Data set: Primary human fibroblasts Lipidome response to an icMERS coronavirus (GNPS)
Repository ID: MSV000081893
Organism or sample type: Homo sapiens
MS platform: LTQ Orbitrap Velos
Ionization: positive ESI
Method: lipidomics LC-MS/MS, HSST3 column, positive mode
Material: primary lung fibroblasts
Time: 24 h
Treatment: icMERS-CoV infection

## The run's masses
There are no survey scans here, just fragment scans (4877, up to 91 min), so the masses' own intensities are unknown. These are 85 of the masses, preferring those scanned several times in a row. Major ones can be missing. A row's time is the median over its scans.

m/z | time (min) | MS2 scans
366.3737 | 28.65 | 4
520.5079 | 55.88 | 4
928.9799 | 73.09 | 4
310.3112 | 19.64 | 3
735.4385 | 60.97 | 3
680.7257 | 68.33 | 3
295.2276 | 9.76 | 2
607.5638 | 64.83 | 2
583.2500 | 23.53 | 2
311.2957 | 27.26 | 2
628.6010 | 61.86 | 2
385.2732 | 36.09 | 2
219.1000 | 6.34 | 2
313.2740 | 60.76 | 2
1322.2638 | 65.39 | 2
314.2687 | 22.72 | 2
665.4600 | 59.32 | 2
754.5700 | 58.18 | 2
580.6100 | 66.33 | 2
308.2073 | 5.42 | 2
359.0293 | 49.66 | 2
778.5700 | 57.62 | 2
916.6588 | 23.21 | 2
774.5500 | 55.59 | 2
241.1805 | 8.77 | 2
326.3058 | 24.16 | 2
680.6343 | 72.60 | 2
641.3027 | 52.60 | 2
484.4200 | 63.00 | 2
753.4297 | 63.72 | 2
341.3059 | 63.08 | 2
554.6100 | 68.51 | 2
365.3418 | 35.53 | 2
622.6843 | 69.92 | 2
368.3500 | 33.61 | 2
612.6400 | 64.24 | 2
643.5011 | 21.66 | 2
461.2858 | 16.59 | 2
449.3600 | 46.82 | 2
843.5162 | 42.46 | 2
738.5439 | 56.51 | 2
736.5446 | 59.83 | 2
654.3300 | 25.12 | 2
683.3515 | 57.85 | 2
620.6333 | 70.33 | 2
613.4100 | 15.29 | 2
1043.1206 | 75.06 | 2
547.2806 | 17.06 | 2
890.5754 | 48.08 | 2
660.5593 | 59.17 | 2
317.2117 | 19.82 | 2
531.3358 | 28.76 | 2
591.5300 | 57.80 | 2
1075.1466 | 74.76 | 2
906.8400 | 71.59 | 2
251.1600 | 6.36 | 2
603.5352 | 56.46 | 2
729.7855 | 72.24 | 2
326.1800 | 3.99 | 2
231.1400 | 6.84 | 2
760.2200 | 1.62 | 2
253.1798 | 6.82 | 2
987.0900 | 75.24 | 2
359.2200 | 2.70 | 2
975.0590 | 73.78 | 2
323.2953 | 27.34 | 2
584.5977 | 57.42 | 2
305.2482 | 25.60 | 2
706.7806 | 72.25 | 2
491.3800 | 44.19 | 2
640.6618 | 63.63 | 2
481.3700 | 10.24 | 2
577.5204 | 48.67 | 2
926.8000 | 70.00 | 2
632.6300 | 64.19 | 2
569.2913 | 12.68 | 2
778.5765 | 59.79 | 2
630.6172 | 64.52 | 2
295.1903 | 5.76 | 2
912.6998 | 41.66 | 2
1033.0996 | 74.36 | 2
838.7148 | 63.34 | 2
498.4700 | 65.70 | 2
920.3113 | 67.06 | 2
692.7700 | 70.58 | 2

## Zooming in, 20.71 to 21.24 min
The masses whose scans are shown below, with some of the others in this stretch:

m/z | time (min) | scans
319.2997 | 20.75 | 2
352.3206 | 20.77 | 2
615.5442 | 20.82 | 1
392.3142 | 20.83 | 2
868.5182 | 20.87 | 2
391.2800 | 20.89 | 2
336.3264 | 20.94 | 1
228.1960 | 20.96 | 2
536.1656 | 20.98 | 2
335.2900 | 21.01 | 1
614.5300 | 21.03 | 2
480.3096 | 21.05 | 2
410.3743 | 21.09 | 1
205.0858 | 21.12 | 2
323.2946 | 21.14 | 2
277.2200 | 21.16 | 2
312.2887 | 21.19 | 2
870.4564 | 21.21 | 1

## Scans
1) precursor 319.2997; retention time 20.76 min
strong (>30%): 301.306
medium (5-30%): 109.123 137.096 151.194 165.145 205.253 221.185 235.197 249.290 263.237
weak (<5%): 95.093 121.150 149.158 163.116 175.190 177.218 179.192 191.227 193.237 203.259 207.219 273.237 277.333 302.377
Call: The ion is C22H39O+. This scan alone may not settle the call. Some main peaks are unassigned, so the spectrum may be mixed.

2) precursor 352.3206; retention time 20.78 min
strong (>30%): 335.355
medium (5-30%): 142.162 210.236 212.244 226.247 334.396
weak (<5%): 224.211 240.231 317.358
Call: The ion is C22H42NO2+. This scan alone may not settle the call. Some main peaks are unassigned, so the spectrum may be mixed.

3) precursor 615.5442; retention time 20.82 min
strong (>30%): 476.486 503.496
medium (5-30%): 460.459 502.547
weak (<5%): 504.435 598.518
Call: Reads as inorganic or metal-containing ion. This scan alone may not settle the call. Confidence 0.77.

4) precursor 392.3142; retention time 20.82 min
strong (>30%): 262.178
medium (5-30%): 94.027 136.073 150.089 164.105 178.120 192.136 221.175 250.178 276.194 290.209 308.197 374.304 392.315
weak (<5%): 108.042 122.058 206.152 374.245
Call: Neutral losses: H2O to 374.304. Tentative formulas, best first: C22H43NNaO3+ 0.11.

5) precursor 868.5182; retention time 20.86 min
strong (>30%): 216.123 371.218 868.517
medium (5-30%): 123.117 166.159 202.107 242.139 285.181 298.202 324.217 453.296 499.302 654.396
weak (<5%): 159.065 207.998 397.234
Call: Small ions: 166.159 C11H20N+, 123.117 C9H15+.

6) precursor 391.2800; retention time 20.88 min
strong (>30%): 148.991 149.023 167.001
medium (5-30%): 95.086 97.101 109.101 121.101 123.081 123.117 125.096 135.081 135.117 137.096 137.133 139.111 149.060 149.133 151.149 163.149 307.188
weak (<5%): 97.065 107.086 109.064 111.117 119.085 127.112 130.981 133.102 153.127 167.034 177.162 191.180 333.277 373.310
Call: Small ions: 163.149 C12H19+, 151.149 C11H19+, 149.133 C11H17+, 137.133 C10H17+, 135.117 C10H15+, 123.117 C9H15+, 121.101 C9H13+, 109.101 C8H13+, 97.101 C7H13+, 95.086 C7H11+.

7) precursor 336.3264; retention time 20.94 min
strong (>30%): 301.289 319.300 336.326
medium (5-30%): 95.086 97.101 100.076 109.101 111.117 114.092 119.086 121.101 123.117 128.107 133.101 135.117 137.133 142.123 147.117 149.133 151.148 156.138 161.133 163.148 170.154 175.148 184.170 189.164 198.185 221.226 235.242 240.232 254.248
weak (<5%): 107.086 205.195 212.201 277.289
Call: A weak lead: FA 22:2 amide, C22H41NO, [M+H]+. Confidence 0.81.
Fragment ions: 336.326 = precursor; 319.300 = C22H39O+ (NH3 lost); 301.289 = C22H37+ (H2O + NH3 lost); 277.289 = C20H37+ (C2H5NO lost); 254.248 = C16H32NO+ (C6H10 lost); 240.232 = C15H30NO+ (C7H12 lost); 235.242 = C17H31+; 221.226 = C16H29+; 212.201 = C13H26NO+; 205.195 = C15H25+; 198.185 = C12H24NO+; 184.170 = C11H22NO+; 175.148 = C13H19+; 170.154 = C10H20NO+; 163.148 = C12H19+; 161.133 = C12H17+; 156.138 = C9H18NO+; 151.148 = C11H19+; 149.133 = C11H17+; 147.117 = C11H15+; 142.123 = C8H16NO+; 137.133 = C10H17+; 135.117 = C10H15+; 133.101 = C10H13+; 128.107 = C7H14NO+; 123.117 = C9H15+; 121.101 = C9H13+; 119.086 = C9H11+; 114.092 = C6H12NO+; 111.117 = C8H15+; 109.101 = C8H13+; 107.086 = C8H11+; 100.076 = C5H10NO+; 97.101 = C7H13+; 95.086 = C7H11+

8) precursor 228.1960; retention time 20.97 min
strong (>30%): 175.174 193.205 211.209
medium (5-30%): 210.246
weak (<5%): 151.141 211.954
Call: The ion is C13H26NO2+. This scan alone may not settle the call. Some main peaks are unassigned, so the spectrum may be mixed.

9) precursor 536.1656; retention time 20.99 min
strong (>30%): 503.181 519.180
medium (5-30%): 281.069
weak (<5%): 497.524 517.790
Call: Reads as siloxane background ion. This scan alone may not settle the call. Confidence 0.93.

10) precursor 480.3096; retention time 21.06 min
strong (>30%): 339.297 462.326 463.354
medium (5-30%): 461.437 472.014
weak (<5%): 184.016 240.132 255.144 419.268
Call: The ion is C23H47NO7P+. This scan alone may not settle the call. Some main peaks are unassigned, so the spectrum may be mixed.

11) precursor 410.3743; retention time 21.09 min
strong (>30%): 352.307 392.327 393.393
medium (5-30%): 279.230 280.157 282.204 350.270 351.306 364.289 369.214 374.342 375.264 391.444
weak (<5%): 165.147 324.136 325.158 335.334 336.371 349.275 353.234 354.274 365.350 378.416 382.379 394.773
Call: Best ion formula, uncertain: C24H48N3O2+. This scan alone may not settle the call.

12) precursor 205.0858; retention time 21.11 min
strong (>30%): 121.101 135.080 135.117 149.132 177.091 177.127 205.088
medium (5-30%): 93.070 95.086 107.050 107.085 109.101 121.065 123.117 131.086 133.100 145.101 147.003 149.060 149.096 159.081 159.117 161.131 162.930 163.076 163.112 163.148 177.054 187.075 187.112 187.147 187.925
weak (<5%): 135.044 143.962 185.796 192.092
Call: The ion is C12H13O3+.

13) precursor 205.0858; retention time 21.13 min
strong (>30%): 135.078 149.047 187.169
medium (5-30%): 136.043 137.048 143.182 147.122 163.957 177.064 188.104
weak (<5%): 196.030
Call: The ion is C12H13O3+. This scan alone may not settle the call. Some main peaks are unassigned, so the spectrum may be mixed.

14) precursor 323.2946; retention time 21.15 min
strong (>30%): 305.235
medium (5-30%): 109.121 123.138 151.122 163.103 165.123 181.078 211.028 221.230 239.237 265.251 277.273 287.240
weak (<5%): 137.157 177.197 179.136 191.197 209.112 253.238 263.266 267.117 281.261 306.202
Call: Best ion formula, uncertain: C21H39O2+. This scan alone may not settle the call. Some main peaks are unassigned, so the spectrum may be mixed.

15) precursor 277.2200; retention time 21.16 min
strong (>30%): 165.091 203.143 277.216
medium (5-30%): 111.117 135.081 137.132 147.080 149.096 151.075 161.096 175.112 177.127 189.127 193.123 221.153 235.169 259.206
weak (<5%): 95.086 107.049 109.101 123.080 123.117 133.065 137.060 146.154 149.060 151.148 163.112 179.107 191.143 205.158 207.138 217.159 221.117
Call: No annotation.

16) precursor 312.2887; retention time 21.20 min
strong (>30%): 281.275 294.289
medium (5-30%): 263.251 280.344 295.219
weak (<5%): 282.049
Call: The ion is C19H38NO2+. This scan alone may not settle the call. Some main peaks are unassigned, so the spectrum may be mixed.

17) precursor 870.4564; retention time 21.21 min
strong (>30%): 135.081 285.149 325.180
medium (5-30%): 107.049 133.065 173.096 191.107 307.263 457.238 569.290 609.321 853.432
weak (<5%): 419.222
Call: Likely formula C54H60O9 ([M+NH4]+, ion C54H64NO9+). Confidence 0.82. Likely class: Benzene and substituted derivatives.
Fragment ions: 853.432 = C54H61O9+ (NH3 lost); 609.321 = C39H45O6+; 569.290 = C36H41O6+; 457.238 = C30H33O4+; 325.180 = C21H25O3+; 307.263 = C20H35O2+; 285.149 = C18H21O3+; 191.107 = C12H15O2+; 173.096 = C12H13O+; 135.081 = C9H11O+; 133.065 = C9H9O+; 107.049 = C7H7O+
Possible structures for C54H60O9 [M+NH4]+ (probability): CC1(C)c2ccc(cc2)OCC(O)COc2ccc(cc2)C(C)(C)c2ccc(cc2)OCC(O)COc2ccc(cc2)C(C)(C)c2ccc(cc2)OCC(O)COc2ccc1cc2 (0.16); CC(C)(c1ccc(O)cc1)c1ccc(OCC(O)COc2ccc(C(C)(C)c3ccc(OCC(O)COc4ccc(C(C)(C)c5ccc(OCC6CO6)cc5)cc4)cc3)cc2)cc1 (in silico) (0.06); C=C(C)c1ccccc1OCC(O)COc1ccc(C(C)(C)c2ccc(OCC(O)COc3ccc(C(C)(C)c4ccc(OCC(O)COc5ccccc5)cc4)cc3)cc2)cc1 (in silico) (0.03); other (0.75)

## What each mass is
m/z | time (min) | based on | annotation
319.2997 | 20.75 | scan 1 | probably C22H39O+ (the spectrum may be mixed)
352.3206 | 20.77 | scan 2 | probably C22H42NO2+ (the spectrum may be mixed)
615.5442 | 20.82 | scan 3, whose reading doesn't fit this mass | unknown
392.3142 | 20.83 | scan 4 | unknown
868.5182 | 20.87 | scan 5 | unknown
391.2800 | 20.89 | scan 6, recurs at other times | unknown (perhaps background, or a peak's tail)
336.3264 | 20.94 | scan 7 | tentatively FA 22:2 amide, C22H41NO [M+H]+, usually a lab contaminant
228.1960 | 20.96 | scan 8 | probably C13H26NO2+ (the spectrum may be mixed)
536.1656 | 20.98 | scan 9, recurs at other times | probably a siloxane background ion (perhaps background, or a peak's tail)
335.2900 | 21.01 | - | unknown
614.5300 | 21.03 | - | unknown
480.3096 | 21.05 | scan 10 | probably C23H47NO7P+ (the spectrum may be mixed)
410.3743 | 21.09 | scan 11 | tentatively C24H48N3O2+
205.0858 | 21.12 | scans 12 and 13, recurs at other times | probably C12H13O3+ (perhaps background, or a peak's tail)
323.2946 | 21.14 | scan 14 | tentatively C21H39O2+ (the spectrum may be mixed)
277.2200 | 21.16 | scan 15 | unknown
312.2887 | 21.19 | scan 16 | probably C19H38NO2+ (the spectrum may be mixed)
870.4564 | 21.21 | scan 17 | probably C54H60O9 [M+NH4]+